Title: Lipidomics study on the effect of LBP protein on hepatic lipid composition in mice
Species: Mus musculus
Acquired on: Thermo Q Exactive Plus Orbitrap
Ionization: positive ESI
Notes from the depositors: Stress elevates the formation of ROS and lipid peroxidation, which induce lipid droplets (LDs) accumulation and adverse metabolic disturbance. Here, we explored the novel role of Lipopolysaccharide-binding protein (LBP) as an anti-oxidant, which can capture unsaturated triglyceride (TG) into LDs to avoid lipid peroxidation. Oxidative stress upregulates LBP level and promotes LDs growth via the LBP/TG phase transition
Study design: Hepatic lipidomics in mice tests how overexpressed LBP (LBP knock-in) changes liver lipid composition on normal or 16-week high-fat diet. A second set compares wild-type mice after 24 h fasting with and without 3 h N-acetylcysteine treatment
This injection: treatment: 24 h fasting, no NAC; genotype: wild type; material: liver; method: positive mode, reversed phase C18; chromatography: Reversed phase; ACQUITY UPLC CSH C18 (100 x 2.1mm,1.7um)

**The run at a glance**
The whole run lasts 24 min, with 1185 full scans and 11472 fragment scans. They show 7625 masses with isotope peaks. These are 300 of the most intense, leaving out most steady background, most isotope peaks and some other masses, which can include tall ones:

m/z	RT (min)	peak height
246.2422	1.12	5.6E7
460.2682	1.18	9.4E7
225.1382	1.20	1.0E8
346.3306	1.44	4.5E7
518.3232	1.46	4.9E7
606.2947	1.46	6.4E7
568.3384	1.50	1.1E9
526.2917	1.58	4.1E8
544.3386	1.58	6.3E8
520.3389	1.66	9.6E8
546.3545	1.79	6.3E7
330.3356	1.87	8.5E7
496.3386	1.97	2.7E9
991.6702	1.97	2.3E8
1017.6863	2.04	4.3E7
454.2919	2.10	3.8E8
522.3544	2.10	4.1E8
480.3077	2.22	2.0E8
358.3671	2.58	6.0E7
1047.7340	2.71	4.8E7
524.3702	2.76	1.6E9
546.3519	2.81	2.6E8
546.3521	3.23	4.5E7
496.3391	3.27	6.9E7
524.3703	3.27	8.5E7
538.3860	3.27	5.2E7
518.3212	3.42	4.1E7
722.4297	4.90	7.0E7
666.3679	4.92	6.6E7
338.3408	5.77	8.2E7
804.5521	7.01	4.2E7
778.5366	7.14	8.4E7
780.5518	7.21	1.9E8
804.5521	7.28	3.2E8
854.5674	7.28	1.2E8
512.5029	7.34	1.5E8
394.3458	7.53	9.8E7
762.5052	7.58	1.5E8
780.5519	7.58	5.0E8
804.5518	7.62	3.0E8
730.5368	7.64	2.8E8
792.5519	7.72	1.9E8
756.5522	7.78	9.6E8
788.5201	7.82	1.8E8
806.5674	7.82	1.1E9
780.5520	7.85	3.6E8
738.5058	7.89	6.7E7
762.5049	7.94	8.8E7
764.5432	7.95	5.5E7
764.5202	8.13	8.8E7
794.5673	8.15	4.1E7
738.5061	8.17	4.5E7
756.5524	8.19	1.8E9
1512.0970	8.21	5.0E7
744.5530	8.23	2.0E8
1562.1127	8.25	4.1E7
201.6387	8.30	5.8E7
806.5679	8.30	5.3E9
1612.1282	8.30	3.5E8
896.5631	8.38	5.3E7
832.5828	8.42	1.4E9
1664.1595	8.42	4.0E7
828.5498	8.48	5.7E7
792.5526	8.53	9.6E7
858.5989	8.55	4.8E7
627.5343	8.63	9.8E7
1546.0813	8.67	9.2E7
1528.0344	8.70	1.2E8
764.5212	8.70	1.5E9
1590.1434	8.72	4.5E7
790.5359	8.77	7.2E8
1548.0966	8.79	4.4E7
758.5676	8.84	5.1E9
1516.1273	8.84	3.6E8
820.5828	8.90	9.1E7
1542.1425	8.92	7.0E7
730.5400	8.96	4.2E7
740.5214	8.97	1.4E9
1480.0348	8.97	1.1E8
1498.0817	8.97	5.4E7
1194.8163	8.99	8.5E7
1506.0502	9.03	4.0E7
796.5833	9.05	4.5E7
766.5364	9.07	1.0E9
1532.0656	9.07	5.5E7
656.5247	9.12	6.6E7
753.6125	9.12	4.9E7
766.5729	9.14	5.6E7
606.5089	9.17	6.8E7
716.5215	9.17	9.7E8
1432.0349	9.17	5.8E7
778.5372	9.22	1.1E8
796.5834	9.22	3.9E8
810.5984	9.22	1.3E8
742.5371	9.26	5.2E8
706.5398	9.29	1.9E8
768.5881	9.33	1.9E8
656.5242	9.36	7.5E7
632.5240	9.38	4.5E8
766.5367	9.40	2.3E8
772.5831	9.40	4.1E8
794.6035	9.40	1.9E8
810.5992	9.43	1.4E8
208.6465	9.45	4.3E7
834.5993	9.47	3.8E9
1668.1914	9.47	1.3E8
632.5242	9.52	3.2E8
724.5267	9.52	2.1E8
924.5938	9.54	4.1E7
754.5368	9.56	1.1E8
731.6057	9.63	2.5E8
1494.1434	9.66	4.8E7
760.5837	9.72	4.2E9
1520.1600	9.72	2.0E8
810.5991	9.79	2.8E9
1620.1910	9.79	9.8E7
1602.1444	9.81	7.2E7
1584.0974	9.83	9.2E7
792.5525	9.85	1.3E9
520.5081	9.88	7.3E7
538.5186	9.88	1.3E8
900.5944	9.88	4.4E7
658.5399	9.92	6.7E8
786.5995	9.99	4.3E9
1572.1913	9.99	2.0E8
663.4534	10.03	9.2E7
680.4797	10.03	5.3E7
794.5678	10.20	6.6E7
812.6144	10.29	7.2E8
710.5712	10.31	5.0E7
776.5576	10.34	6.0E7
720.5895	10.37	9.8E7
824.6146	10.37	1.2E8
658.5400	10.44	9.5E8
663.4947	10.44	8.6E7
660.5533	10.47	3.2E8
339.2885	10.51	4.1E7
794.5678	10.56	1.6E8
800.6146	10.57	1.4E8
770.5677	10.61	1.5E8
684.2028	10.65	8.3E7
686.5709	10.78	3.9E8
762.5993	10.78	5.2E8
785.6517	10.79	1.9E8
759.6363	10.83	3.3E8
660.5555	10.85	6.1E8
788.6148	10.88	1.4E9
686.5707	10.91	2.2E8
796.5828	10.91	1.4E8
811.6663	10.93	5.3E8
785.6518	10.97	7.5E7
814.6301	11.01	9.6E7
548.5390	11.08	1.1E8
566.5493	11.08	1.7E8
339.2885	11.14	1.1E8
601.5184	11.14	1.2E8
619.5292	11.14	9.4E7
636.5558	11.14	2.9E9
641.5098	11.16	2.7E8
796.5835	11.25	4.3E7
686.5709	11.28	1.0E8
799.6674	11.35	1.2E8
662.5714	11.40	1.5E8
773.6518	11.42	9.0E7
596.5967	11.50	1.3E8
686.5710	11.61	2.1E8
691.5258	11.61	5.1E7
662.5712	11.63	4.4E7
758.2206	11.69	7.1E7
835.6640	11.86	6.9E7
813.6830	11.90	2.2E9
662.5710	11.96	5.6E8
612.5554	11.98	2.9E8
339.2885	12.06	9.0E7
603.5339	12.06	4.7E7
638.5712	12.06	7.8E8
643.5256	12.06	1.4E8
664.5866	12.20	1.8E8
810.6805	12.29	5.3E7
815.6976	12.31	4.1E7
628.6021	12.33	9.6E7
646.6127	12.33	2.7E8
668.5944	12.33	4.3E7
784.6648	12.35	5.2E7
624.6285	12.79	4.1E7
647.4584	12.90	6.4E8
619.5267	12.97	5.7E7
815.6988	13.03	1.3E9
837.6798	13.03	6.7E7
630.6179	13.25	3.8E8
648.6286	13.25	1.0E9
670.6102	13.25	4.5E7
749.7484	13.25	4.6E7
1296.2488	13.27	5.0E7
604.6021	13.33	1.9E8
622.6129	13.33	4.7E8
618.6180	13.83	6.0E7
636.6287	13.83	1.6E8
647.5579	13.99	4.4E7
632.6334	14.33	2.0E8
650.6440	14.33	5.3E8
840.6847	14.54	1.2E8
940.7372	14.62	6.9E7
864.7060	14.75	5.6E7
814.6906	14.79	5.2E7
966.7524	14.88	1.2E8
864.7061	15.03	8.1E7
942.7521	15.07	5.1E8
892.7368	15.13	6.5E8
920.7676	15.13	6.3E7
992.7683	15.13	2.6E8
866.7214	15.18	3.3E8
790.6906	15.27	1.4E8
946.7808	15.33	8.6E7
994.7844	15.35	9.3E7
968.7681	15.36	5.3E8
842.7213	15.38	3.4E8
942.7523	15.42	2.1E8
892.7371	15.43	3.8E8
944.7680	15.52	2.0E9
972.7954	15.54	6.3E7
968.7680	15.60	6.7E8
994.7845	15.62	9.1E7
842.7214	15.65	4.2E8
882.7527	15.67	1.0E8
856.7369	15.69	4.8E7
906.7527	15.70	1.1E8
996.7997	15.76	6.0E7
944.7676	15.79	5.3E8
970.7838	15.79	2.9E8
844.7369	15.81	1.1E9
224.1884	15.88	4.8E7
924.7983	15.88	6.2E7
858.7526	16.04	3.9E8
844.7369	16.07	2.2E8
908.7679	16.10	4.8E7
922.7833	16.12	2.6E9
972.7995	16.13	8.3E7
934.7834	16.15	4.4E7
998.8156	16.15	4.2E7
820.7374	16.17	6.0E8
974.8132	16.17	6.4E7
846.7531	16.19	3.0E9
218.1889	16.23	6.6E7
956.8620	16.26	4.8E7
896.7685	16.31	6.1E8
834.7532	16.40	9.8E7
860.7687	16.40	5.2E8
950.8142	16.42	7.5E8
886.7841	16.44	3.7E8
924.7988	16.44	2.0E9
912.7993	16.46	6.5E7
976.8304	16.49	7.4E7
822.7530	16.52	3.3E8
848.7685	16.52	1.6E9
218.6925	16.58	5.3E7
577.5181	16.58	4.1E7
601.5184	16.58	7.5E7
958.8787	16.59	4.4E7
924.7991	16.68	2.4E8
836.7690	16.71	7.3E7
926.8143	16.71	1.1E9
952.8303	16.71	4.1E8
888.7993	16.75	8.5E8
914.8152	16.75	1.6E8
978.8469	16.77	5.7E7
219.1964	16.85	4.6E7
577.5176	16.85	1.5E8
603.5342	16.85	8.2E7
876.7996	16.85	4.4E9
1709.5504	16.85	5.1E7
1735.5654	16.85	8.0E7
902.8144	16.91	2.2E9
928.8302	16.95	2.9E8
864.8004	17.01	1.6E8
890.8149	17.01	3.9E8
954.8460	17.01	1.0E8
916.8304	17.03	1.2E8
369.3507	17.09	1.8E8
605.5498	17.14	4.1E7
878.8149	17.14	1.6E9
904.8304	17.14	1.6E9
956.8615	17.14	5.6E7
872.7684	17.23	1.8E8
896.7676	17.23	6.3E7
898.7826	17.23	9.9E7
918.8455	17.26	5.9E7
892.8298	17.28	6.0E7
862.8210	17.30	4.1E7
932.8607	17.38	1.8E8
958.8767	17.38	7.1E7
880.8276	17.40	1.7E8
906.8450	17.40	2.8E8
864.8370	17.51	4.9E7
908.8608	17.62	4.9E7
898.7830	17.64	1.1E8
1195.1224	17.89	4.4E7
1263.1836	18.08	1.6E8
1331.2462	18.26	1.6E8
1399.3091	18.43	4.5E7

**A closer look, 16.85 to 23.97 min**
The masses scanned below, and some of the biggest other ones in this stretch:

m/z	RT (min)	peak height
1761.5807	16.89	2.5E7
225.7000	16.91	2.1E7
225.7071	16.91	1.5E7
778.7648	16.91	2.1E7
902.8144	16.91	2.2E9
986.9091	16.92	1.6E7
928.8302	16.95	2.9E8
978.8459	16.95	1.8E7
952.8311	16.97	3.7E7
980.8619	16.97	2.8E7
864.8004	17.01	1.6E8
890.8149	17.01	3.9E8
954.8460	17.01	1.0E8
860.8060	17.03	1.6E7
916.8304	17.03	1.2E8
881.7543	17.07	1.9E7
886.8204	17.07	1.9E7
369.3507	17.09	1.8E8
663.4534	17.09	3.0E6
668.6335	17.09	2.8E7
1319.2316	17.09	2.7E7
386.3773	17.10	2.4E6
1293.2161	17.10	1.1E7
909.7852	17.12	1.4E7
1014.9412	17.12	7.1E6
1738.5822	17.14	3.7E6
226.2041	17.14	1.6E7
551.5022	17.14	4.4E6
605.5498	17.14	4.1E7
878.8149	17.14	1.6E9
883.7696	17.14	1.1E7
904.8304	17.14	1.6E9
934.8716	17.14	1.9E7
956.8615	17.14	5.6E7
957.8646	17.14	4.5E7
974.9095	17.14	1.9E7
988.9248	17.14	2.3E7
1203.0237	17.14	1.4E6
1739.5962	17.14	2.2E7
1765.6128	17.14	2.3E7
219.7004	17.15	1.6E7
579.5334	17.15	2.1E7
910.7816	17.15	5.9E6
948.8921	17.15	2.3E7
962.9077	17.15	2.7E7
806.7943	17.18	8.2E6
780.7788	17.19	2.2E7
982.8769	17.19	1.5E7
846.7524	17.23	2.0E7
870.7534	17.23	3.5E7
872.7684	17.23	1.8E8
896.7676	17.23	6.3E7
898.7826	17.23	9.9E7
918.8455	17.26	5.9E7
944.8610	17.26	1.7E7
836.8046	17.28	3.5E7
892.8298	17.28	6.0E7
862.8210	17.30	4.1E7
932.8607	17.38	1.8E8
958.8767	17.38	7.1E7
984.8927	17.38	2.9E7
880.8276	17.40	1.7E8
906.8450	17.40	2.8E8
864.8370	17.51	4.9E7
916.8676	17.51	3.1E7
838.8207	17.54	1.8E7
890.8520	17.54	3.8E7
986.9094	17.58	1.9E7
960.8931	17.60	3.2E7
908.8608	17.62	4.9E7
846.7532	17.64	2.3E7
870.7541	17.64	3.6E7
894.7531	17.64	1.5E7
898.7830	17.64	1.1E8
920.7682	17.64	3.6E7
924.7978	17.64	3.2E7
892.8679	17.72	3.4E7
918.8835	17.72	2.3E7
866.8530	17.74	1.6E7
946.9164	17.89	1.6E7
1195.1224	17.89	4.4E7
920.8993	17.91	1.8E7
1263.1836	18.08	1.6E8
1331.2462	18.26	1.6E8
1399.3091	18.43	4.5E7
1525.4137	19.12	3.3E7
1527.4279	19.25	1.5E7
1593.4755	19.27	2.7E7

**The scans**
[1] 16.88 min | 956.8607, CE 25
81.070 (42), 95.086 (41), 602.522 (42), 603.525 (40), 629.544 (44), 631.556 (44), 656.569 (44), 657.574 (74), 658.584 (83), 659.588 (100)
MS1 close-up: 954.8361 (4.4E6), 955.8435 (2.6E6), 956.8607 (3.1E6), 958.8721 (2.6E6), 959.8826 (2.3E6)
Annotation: Tentative composition C61H114NO6+.

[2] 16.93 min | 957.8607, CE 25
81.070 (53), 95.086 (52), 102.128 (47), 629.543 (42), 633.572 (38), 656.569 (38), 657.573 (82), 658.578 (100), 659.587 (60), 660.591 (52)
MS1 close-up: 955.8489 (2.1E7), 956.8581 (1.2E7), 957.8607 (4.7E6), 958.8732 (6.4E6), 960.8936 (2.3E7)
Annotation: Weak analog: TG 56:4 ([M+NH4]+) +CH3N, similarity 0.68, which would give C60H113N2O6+. By mass alone: 102.128 C6H16N+, 95.086 C7H11+, 81.070 C6H9+.

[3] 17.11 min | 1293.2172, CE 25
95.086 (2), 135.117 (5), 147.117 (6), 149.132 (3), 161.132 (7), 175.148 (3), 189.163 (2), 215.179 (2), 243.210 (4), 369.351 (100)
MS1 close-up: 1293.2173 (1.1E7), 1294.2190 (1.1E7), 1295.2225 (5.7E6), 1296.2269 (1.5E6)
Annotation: By mass alone: 161.132 C12H17+, 147.117 C11H15+, 135.117 C10H15+.

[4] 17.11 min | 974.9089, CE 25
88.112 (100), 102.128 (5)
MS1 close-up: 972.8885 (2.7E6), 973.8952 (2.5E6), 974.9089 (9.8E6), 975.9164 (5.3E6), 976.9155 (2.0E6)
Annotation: Tentative composition C62H120NO6+. Class: Glycerolipids.

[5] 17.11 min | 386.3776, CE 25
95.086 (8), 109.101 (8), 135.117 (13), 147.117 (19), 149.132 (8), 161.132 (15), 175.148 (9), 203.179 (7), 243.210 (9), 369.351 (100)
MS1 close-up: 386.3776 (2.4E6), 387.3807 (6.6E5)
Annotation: Composition C27H48N+; not identified further. Class: Steroids and steroid derivatives.
Peak formulas, by exact mass:
95.086 = C7H11+
109.101 = C8H13+
135.117 = C10H15+
147.117 = C11H15+
149.132 = C11H17+
161.132 = C12H17+
175.148 = C13H19+
203.179 = C15H23+
369.351 = C27H45+ (loss of NH3)

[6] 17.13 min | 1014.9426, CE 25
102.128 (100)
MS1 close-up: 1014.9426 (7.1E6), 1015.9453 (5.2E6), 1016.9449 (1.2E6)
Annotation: Composition C65H124NO6+; not identified further. Class: Glycerolipids.

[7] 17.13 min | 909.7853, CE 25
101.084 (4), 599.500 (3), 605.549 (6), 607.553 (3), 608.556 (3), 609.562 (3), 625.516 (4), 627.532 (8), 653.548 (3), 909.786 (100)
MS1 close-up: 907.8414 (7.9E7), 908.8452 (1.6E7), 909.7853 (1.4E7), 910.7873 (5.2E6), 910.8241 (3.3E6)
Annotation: Likely formula C57H106O6 ([M+Na]+, ion C57H106NaO6+). Class: Glycerolipids.
Peak formulas, by exact mass:
599.500 = C37H68NaO4+
605.549 = C37H74NaO4+
625.516 = C39H70NaO4+
627.532 = C39H72NaO4+
653.548 = C41H74NaO4+
909.786 = C57H106NaO6+ (precursor)

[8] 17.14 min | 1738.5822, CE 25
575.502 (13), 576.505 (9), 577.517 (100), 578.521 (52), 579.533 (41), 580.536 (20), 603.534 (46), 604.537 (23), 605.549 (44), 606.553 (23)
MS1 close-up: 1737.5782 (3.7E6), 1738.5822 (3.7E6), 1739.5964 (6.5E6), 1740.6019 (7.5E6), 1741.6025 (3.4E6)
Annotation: Tentative composition C114H209O10+. This ion alone may not settle the call. Much of the strong signal is not assigned to this ion.

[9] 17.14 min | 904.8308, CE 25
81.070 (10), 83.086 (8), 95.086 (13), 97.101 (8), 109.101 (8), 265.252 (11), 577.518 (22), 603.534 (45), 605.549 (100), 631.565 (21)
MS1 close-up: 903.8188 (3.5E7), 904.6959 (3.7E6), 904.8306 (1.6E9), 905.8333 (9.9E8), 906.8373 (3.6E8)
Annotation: Comes out with scan 7, and the two masses fit one molecule, C57H106O6, as [M+Na]+ there and [M+NH4]+ here. Lipid: TG 54:2 (C57H106O6, [M+NH4]+).
Peak formulas, by exact mass:
81.070 = C6H9+
83.086 = C6H11+
95.086 = C7H11+
97.101 = C7H13+
109.101 = C8H13+
577.518 = C37H69O4+
603.534 = C39H71O4+
605.549 = C39H73O4+
631.565 = C41H75O4+

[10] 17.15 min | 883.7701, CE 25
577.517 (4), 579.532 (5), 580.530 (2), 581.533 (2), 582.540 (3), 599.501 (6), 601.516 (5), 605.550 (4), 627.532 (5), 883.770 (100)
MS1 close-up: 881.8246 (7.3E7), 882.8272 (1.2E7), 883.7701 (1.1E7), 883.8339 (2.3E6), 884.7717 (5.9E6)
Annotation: Likely formula C55H104O6 ([M+Na]+, ion C55H104NaO6+). Class: Glycerolipids.
Peak formulas, by exact mass:
577.517 = C35H70NaO4+
579.532 = C35H72NaO4+
599.501 = C37H68NaO4+
601.516 = C37H70NaO4+
627.532 = C39H72NaO4+
883.770 = C55H104NaO6+ (precursor)

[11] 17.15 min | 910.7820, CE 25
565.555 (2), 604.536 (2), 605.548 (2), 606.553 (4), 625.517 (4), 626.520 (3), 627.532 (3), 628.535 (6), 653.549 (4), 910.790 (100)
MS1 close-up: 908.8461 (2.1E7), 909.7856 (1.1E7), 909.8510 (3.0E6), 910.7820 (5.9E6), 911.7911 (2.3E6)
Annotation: Tentative composition C58H104NO6+.

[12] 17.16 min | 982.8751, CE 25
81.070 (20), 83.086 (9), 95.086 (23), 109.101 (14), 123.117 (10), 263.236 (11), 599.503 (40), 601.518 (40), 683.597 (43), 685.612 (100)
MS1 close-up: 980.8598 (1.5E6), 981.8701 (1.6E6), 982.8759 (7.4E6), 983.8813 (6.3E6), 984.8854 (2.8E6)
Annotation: Likely formula C63H112O6 ([M+NH4]+, ion C63H116NO6+). Class: Glycerolipids.
Peak formulas, by exact mass:
81.070 = C6H9+
83.086 = C6H11+
95.086 = C7H11+
109.101 = C8H13+
123.117 = C9H15+
263.236 = C18H31O+
599.503 = C39H67O4+
601.518 = C39H69O4+
683.597 = C45H79O4+
685.612 = C45H81O4+

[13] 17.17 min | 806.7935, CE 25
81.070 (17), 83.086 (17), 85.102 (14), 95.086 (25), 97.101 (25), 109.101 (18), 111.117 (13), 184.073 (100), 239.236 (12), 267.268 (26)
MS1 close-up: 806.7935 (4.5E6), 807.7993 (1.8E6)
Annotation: By mass alone: 111.117 C8H15+, 109.101 C8H13+, 97.101 C7H13+, 95.086 C7H11+, 85.102 C6H13+, 83.086 C6H11+, 81.070 C6H9+.

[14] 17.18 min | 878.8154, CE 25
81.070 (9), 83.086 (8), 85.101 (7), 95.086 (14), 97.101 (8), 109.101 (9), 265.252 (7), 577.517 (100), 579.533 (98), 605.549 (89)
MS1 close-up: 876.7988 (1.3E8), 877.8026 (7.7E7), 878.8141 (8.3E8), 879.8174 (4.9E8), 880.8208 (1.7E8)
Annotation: Comes out with scan 10, and together they fit one molecule, C55H104O6, as [M+Na]+ there and [M+NH4]+ here. [M+NH4]+ of TG 52:1, C55H104O6 (rule-based lipid annotation).
Peak formulas, by exact mass:
81.070 = C6H9+
83.086 = C6H11+
85.101 = C6H13+
95.086 = C7H11+
97.101 = C7H13+
109.101 = C8H13+
605.549 = C39H73O4+

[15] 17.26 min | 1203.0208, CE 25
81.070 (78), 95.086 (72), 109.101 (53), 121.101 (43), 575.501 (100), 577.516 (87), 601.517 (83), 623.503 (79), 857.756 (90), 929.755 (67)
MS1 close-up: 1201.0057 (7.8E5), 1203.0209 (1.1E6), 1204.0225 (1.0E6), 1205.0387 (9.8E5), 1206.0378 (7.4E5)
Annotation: Tentative composition C75H137NNaO8+. This ion alone may not settle the call.
Peak formulas, by exact mass:
81.070 = C6H9+
95.086 = C7H11+
109.101 = C8H13+
121.101 = C9H13+
857.756 = C53H102NaO6+
929.755 = C59H102NaO6+

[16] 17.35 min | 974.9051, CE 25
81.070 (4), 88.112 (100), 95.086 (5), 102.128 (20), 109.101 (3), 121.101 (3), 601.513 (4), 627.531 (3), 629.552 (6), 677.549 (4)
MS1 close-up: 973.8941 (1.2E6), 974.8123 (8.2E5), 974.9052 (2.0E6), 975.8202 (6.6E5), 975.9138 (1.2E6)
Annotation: Tentative composition C62H120NO6+. Class: Glycerolipids.
Peak formulas, by exact mass:
81.070 = C6H9+
95.086 = C7H11+

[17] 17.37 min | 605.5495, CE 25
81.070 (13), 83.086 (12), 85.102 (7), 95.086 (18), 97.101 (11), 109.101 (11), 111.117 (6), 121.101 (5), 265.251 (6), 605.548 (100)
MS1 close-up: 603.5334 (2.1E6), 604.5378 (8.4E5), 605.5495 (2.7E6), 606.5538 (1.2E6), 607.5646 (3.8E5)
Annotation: This mass peaks at the same time as that of scan 9, which has this ion among its fragments, so it may be a piece broken off in the ion source. Without that clue: Composition C39H73O4+; not identified further. Class: Glycerolipids.
Peak formulas, by exact mass:
81.070 = C6H9+
83.086 = C6H11+
85.102 = C6H13+
95.086 = C7H11+
97.101 = C7H13+
109.101 = C8H13+
111.117 = C8H15+
121.101 = C9H13+
605.548 = C39H73O4+ (precursor)

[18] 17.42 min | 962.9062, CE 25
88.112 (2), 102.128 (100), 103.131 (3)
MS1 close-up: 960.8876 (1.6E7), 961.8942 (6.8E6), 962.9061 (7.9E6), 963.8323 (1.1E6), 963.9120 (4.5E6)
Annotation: Tentative composition C61H120NO6+.

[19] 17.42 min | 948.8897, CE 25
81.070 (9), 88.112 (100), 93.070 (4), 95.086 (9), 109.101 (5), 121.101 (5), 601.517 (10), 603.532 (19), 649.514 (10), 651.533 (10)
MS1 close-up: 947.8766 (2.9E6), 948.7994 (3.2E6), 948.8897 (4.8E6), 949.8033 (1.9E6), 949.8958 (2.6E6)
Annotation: Tentative composition C60H118NO6+. This scan alone may not settle the call.
Peak formulas, by exact mass:
81.070 = C6H9+
93.070 = C7H9+
95.086 = C7H11+
109.101 = C8H13+
121.101 = C9H13+

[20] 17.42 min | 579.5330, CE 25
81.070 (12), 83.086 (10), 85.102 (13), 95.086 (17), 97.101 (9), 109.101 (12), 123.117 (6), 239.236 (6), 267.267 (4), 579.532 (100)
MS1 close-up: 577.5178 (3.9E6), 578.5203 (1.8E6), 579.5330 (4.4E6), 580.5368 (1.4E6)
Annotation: This mass peaks at the same time as that of scan 10, whose fragments include this mass, so it may be a piece broken off in the ion source. From this scan alone: Tentative formulas, best first: C37H71O4+ 0.88. The first would be C37H70O4 as [M+H]+. Under C37H71O4+: assigned product ions: 123.117 C9H15+, 109.101 C8H13+, 97.101 C7H13+, 95.086 C7H11+, 85.102 C6H13+, 83.086 C6H11+, 81.070 C6H9+.

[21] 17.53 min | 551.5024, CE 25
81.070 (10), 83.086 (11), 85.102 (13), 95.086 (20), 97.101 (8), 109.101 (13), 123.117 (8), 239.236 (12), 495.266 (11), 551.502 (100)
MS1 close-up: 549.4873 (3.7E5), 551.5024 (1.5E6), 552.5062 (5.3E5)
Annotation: Composition C35H67O4+; not identified further. Class: Glycerolipids.
Peak formulas, by exact mass:
81.070 = C6H9+
83.086 = C6H11+
85.102 = C6H13+
95.086 = C7H11+
97.101 = C7H13+
109.101 = C8H13+
123.117 = C9H15+
551.502 = C35H67O4+ (precursor)

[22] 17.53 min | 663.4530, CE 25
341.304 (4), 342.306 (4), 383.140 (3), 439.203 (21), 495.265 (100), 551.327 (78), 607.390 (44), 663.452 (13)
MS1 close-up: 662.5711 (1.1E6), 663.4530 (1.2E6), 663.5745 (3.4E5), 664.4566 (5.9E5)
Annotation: C42H63O4P, seen as [M+H]+. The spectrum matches Tris(2,4-di-tert-butylphenyl)phosphate, CC(C)(C)c1ccc(OP(=O)(Oc2ccc(C(C)(C)C)cc2C(C)(C)C)Oc2ccc(C(C)(C)C)cc2C(C)(C)C)c(C(C)(C)C)c1 (MSI level 2). (Organic acids and derivatives > Organic phosphoric acids and derivatives).
Peak formulas, by exact mass:
383.140 = C22H24O4P+
439.203 = C26H32O4P+
495.265 = C30H40O4P+
551.327 = C34H48O4P+
607.390 = C38H56O4P+ (loss of C4H8)
663.452 = C42H64O4P+ (precursor)

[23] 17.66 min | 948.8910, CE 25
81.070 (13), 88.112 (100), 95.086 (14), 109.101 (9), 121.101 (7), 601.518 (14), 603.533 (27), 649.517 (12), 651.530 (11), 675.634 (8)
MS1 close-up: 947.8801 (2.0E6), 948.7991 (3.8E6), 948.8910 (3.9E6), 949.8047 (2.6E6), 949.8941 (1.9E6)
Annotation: Tentative composition C60H118NO6+. Class: Glycerolipids. This scan alone may not settle the call.
Peak formulas, by exact mass:
81.070 = C6H9+
95.086 = C7H11+
109.101 = C8H13+
121.101 = C9H13+

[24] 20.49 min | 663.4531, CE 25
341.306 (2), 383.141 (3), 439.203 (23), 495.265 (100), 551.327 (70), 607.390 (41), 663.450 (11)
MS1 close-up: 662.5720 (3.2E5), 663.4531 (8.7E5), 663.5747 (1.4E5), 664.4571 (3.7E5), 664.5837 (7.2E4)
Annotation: Level 2: Tris(2,4-di-tert-butylphenyl)phosphate | C42H63O4P | [M+H]+ | CC(C)(C)c1ccc(OP(=O)(Oc2ccc(C(C)(C)C)cc2C(C)(C)C)Oc2ccc(C(C)(C)C)cc2C(C)(C)C)c(C(C)(C)C)c1 Regioisomers cannot be ruled out by MS2. (Organic phosphoric acids and derivatives).
Peak formulas, by exact mass:
383.141 = C22H24O4P+
439.203 = C26H32O4P+
495.265 = C30H40O4P+
551.327 = C34H48O4P+
607.390 = C38H56O4P+ (loss of C4H8)
663.450 = C42H64O4P+ (precursor)

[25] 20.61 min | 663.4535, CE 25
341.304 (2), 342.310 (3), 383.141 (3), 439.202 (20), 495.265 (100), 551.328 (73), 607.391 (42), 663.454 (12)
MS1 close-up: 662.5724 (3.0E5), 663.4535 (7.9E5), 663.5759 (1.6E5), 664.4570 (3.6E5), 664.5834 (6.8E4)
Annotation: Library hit: Tris(2,4-di-tert-butylphenyl)phosphate; C42H63O4P; [M+H]+; CC(C)(C)c1ccc(OP(=O)(Oc2ccc(C(C)(C)C)cc2C(C)(C)C)Oc2ccc(C(C)(C)C)cc2C(C)(C)C)c(C(C)(C)C)c1. (Organic acids and derivatives > Organic phosphoric acids and derivatives).
Peak formulas, by exact mass:
383.141 = C22H24O4P+
439.202 = C26H32O4P+
495.265 = C30H40O4P+
551.328 = C34H48O4P+
607.391 = C38H56O4P+ (loss of C4H8)
663.454 = C42H64O4P+ (precursor)

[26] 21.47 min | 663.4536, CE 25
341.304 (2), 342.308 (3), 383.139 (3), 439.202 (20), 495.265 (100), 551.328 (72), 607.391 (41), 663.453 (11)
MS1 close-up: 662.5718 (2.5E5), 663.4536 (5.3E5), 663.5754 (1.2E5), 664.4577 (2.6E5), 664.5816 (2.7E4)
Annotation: C42H63O4P, seen as [M+H]+. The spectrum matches Tris(2,4-di-tert-butylphenyl)phosphate, CC(C)(C)c1ccc(OP(=O)(Oc2ccc(C(C)(C)C)cc2C(C)(C)C)Oc2ccc(C(C)(C)C)cc2C(C)(C)C)c(C(C)(C)C)c1 (MSI level 2). Regioisomers cannot be ruled out by MS2. (Organic acids and derivatives > Organic phosphoric acids and derivatives).
Peak formulas, by exact mass:
439.202 = C26H32O4P+
495.265 = C30H40O4P+
551.328 = C34H48O4P+
607.391 = C38H56O4P+ (loss of C4H8)
663.453 = C42H64O4P+ (precursor)

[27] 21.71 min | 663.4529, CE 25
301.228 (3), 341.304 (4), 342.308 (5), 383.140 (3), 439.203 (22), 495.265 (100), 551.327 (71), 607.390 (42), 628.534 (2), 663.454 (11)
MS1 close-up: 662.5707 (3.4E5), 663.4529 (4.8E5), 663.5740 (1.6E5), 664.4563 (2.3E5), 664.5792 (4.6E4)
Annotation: Putatively Tris(2,4-di-tert-butylphenyl)phosphate (C42H63O4P, [M+H]+): CC(C)(C)c1ccc(OP(=O)(Oc2ccc(C(C)(C)C)cc2C(C)(C)C)Oc2ccc(C(C)(C)C)cc2C(C)(C)C)c(C(C)(C)C)c1. Class: Organic phosphoric acids and derivatives.
Peak formulas, by exact mass:
439.203 = C26H32O4P+
495.265 = C30H40O4P+
607.390 = C38H56O4P+ (loss of C4H8)
663.454 = C42H64O4P+ (precursor)

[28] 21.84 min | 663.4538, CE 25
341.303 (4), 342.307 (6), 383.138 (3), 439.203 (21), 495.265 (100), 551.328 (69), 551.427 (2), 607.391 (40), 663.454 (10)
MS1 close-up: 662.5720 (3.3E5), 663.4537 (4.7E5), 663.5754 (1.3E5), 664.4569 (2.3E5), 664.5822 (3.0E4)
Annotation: Level 2: Tris(2,4-di-tert-butylphenyl)phosphate | C42H63O4P | [M+H]+ | P(=O)(Oc1ccc(C(C)(C)C)cc1C(C)(C)C)(Oc1ccc(C(C)(C)C)cc1C(C)(C)C)Oc1ccc(C(C)(C)C)cc1C(C)(C)C. Compound class: Organic acids and derivatives > Organic phosphoric acids and derivatives.
Peak formulas, by exact mass:
439.203 = C26H32O4P+
495.265 = C30H40O4P+
551.328 = C34H48O4P+
607.391 = C38H56O4P+ (loss of C4H8)
663.454 = C42H64O4P+ (precursor)

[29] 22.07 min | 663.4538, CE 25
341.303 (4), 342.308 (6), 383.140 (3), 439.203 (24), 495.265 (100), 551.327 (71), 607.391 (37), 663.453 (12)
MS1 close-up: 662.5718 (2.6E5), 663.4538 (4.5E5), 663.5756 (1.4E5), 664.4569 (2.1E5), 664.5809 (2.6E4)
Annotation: Tris(2,4-di-tert-butylphenyl)phosphate, C42H63O4P, [M+H]+, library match (level 2). SMILES CC(C)(C)c1ccc(OP(=O)(Oc2ccc(C(C)(C)C)cc2C(C)(C)C)Oc2ccc(C(C)(C)C)cc2C(C)(C)C)c(C(C)(C)C)c1. Belongs to Organic acids and derivatives > Organic phosphoric acids and derivatives.
Peak formulas, by exact mass:
439.203 = C26H32O4P+
495.265 = C30H40O4P+
551.327 = C34H48O4P+
607.391 = C38H56O4P+ (loss of C4H8)
663.453 = C42H64O4P+ (precursor)

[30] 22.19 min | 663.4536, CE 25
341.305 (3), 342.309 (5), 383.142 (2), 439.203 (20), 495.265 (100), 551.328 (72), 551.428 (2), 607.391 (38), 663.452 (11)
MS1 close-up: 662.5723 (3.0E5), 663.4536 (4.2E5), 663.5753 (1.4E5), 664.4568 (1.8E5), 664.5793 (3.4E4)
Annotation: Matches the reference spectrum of Tris(2,4-di-tert-butylphenyl)phosphate. Formula C42H63O4P, ion [M+H]+, structure CC(C)(C)c1ccc(OP(=O)(Oc2ccc(C(C)(C)C)cc2C(C)(C)C)Oc2ccc(C(C)(C)C)cc2C(C)(C)C)c(C(C)(C)C)c1. (Organic acids and derivatives / Organic phosphoric acids and derivatives).
Peak formulas, by exact mass:
383.142 = C22H24O4P+
439.203 = C26H32O4P+
495.265 = C30H40O4P+
551.328 = C34H48O4P+
607.391 = C38H56O4P+ (loss of C4H8)
663.452 = C42H64O4P+ (precursor)

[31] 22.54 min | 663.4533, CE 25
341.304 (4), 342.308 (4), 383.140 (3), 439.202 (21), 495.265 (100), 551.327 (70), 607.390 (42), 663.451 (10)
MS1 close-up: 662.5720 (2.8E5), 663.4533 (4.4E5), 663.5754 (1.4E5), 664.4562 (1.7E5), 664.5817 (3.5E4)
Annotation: [M+H]+ of Tris(2,4-di-tert-butylphenyl)phosphate (C42H63O4P); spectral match. CC(C)(C)c1ccc(OP(=O)(Oc2ccc(C(C)(C)C)cc2C(C)(C)C)Oc2ccc(C(C)(C)C)cc2C(C)(C)C)c(C(C)(C)C)c1. Belongs to Organic acids and derivatives / Organic phosphoric acids and derivatives.
Peak formulas, by exact mass:
383.140 = C22H24O4P+
439.202 = C26H32O4P+
495.265 = C30H40O4P+
551.327 = C34H48O4P+
607.390 = C38H56O4P+ (loss of C4H8)
663.451 = C42H64O4P+ (precursor)

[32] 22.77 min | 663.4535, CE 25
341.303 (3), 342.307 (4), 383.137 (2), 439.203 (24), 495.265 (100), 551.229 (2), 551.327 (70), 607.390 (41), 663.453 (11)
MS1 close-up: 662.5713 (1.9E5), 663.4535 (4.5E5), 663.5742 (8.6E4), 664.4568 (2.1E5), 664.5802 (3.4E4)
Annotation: Level 2: Tris(2,4-di-tert-butylphenyl)phosphate | C42H63O4P | [M+H]+ | CC(C)(C)c1ccc(OP(=O)(Oc2ccc(C(C)(C)C)cc2C(C)(C)C)Oc2ccc(C(C)(C)C)cc2C(C)(C)C)c(C(C)(C)C)c1 A positional isomer or stereoisomer could give the same spectrum. Class: Organic acids and derivatives > Organic phosphoric acids and derivatives.
Peak formulas, by exact mass:
439.203 = C26H32O4P+
495.265 = C30H40O4P+
551.327 = C34H48O4P+
607.390 = C38H56O4P+ (loss of C4H8)
663.453 = C42H64O4P+ (precursor)

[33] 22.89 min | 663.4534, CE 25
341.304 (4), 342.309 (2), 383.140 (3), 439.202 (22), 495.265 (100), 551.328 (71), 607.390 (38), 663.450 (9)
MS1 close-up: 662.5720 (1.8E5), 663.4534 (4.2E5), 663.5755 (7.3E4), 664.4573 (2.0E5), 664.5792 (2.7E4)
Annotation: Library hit: Tris(2,4-di-tert-butylphenyl)phosphate; C42H63O4P; [M+H]+; CC(C)(C)c1ccc(OP(=O)(Oc2ccc(C(C)(C)C)cc2C(C)(C)C)Oc2ccc(C(C)(C)C)cc2C(C)(C)C)c(C(C)(C)C)c1. Class: Organic acids and derivatives / Organic phosphoric acids and derivatives.
Peak formulas, by exact mass:
383.140 = C22H24O4P+
439.202 = C26H32O4P+
495.265 = C30H40O4P+
551.328 = C34H48O4P+
607.390 = C38H56O4P+ (loss of C4H8)
663.450 = C42H64O4P+ (precursor)

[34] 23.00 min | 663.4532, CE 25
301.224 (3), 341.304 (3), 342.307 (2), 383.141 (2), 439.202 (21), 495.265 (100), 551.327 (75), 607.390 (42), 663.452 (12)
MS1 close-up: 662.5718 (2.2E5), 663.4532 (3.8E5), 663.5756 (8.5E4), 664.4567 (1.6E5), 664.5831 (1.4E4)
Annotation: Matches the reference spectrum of Tris(2,4-di-tert-butylphenyl)phosphate. Formula C42H63O4P, ion [M+H]+, structure CC(C)(C)c1ccc(OP(=O)(Oc2ccc(C(C)(C)C)cc2C(C)(C)C)Oc2ccc(C(C)(C)C)cc2C(C)(C)C)c(C(C)(C)C)c1. Class: Organic acids and derivatives / Organic phosphoric acids and derivatives.
Peak formulas, by exact mass:
383.141 = C22H24O4P+
439.202 = C26H32O4P+
495.265 = C30H40O4P+
551.327 = C34H48O4P+
607.390 = C38H56O4P+ (loss of C4H8)
663.452 = C42H64O4P+ (precursor)

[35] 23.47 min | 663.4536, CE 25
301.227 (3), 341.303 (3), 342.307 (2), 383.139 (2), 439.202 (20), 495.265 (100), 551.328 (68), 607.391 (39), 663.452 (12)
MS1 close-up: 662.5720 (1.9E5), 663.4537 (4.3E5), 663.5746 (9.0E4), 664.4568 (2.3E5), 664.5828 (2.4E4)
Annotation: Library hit: Tris(2,4-di-tert-butylphenyl)phosphate; C42H63O4P; [M+H]+; CC(C)(C)c1ccc(OP(=O)(Oc2ccc(C(C)(C)C)cc2C(C)(C)C)Oc2ccc(C(C)(C)C)cc2C(C)(C)C)c(C(C)(C)C)c1. Isomers are not excluded. Belongs to Organic acids and derivatives / Organic phosphoric acids and derivatives.
Peak formulas, by exact mass:
439.202 = C26H32O4P+
495.265 = C30H40O4P+
551.328 = C34H48O4P+
607.391 = C38H56O4P+ (loss of C4H8)
663.452 = C42H64O4P+ (precursor)

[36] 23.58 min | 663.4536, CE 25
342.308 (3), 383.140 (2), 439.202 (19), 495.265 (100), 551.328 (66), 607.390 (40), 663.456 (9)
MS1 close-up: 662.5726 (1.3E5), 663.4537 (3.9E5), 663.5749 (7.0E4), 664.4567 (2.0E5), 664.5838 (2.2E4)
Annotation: Putatively Tris(2,4-di-tert-butylphenyl)phosphate (C42H63O4P, [M+H]+): CC(C)(C)c1ccc(OP(=O)(Oc2ccc(C(C)(C)C)cc2C(C)(C)C)Oc2ccc(C(C)(C)C)cc2C(C)(C)C)c(C(C)(C)C)c1 No standard was run, so an isomer is possible. Belongs to Organic acids and derivatives / Organic phosphoric acids and derivatives.
Peak formulas, by exact mass:
495.265 = C30H40O4P+
551.328 = C34H48O4P+
607.390 = C38H56O4P+ (loss of C4H8)
663.456 = C42H64O4P+ (precursor)

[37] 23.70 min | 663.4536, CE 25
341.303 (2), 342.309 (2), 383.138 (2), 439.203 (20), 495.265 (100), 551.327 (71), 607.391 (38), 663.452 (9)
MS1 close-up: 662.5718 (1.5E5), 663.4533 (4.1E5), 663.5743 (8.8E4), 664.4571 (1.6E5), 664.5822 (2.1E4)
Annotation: Level 2: Tris(2,4-di-tert-butylphenyl)phosphate | C42H63O4P | [M+H]+ | C(C)(C)(C)c1ccc(OP(=O)(Oc2ccc(C(C)(C)C)cc2C(C)(C)C)Oc2ccc(C(C)(C)C)cc2C(C)(C)C)c(C(C)(C)C)c1 A positional isomer or stereoisomer could give the same spectrum. Belongs to Organic acids and derivatives > Organic phosphoric acids and derivatives.
Peak formulas, by exact mass:
439.203 = C26H32O4P+
495.265 = C30H40O4P+
551.327 = C34H48O4P+
607.391 = C38H56O4P+ (loss of C4H8)
663.452 = C42H64O4P+ (precursor)

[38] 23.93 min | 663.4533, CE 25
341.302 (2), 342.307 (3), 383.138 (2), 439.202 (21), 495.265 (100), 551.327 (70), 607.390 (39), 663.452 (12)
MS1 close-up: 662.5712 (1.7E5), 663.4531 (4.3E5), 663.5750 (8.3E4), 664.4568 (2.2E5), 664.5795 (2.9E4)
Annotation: Level 2: Tris(2,4-di-tert-butylphenyl)phosphate | C42H63O4P | [M+H]+ | c1(C(C)(C)C)cc(C(C)(C)C)ccc1OP(=O)(Oc1ccc(C(C)(C)C)cc1C(C)(C)C)Oc1ccc(C(C)(C)C)cc1C(C)(C)C A positional isomer or stereoisomer could give the same spectrum. Belongs to Organic phosphoric acids and derivatives.
Peak formulas, by exact mass:
439.202 = C26H32O4P+
495.265 = C30H40O4P+
551.327 = C34H48O4P+
607.390 = C38H56O4P+ (loss of C4H8)
663.452 = C42H64O4P+ (precursor)

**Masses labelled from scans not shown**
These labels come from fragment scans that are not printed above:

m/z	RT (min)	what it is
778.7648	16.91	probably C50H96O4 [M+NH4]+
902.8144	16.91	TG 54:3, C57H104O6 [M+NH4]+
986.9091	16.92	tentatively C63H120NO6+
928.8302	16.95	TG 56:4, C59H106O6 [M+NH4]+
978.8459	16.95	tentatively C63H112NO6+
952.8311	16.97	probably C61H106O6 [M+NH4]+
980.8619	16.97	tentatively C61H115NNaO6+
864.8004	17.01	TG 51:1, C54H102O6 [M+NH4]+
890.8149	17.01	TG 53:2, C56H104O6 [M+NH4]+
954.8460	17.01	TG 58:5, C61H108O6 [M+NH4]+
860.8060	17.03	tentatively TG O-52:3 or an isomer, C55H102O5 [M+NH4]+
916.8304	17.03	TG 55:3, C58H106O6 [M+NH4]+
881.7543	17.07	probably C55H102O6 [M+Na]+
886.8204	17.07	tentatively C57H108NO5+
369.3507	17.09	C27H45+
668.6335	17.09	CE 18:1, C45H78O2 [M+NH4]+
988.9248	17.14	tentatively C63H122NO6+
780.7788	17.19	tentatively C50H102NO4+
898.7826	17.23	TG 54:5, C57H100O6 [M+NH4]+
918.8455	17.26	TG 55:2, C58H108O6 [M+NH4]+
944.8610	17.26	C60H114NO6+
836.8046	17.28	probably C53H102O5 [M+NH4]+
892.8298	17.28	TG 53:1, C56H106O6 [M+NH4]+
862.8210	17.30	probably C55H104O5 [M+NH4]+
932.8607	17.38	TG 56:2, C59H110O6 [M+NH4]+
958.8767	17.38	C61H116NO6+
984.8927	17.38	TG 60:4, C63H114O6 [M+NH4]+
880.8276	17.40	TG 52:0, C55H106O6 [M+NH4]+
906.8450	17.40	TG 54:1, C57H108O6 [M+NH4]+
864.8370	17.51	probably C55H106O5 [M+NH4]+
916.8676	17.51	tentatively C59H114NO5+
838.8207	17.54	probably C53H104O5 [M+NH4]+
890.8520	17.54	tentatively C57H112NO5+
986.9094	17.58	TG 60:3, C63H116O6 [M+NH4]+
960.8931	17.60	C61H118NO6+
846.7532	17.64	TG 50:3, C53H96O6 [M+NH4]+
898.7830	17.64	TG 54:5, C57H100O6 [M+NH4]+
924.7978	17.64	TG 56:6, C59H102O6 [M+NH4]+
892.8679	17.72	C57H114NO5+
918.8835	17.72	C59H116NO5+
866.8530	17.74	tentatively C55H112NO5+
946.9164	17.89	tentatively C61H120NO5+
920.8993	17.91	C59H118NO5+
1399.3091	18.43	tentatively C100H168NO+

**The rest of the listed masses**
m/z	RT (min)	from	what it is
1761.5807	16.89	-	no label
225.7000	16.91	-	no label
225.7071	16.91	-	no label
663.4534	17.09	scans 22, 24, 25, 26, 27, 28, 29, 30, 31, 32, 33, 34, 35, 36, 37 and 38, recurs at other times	putatively Tris(2,4-di-tert-butylphenyl)phosphate, C42H63O4P [M+H]+, usually a lab contaminant (perhaps background, or a peak's tail)
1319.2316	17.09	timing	probably [2M+NH4]+ of the molecule that gives 668.6335 (CE 18:1)
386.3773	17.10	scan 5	C27H48N+
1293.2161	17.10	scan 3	no label
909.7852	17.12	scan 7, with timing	probably [M+Na]+ of the molecule that gives 904.8304 (TG 54:2)
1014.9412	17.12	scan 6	C65H124NO6+
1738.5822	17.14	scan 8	tentatively C114H209O10+ (the spectrum may be mixed)
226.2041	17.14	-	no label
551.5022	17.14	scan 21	C35H67O4+
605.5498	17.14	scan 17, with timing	C39H73O4+, probably an in-source fragment of the molecule that gives 878.8149 (TG 52:1)
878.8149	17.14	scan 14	TG 52:1, C55H104O6 [M+NH4]+
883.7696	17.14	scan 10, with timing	probably [M+Na]+ of the molecule that gives 878.8149 (TG 52:1)
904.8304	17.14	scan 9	TG 54:2, C57H106O6 [M+NH4]+
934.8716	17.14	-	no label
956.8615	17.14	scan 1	tentatively C61H114NO6+
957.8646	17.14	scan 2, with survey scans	probably an isotope peak of 956.8615
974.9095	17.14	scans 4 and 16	tentatively C62H120NO6+
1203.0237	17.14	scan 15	tentatively C75H137NNaO8+
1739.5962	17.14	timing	probably [2M+NH4]+ of the molecule that gives 878.8149 (TG 52:1)
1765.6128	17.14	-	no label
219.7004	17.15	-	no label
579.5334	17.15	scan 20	no label
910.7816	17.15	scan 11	tentatively C58H104NO6+
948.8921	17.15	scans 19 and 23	tentatively C60H118NO6+
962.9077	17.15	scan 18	tentatively C61H120NO6+
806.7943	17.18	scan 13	no label
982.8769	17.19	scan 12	probably C63H112O6 [M+NH4]+
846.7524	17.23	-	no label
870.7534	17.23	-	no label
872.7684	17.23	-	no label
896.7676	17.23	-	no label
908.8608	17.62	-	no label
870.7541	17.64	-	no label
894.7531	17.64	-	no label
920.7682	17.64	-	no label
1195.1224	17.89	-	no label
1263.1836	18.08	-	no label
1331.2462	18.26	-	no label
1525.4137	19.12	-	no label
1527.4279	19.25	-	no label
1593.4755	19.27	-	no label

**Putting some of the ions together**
- At 17.09 min, 2 masses probably come from one molecule, CE 18:1 (C45H78O2): 668.6335 [M+NH4]+ and 1319.2316 [2M+NH4]+.
- At 17.14 min, 4 masses probably come from one molecule, TG 52:1 (C55H104O6): 878.8149 [M+NH4]+, 883.7696 [M+Na]+, 1739.5962 [2M+NH4]+ and 605.5498 fragment.
- At 17.14 min, 2 masses probably come from one molecule, TG 54:2 (C57H106O6): 904.8304 [M+NH4]+ and 909.7852 [M+Na]+.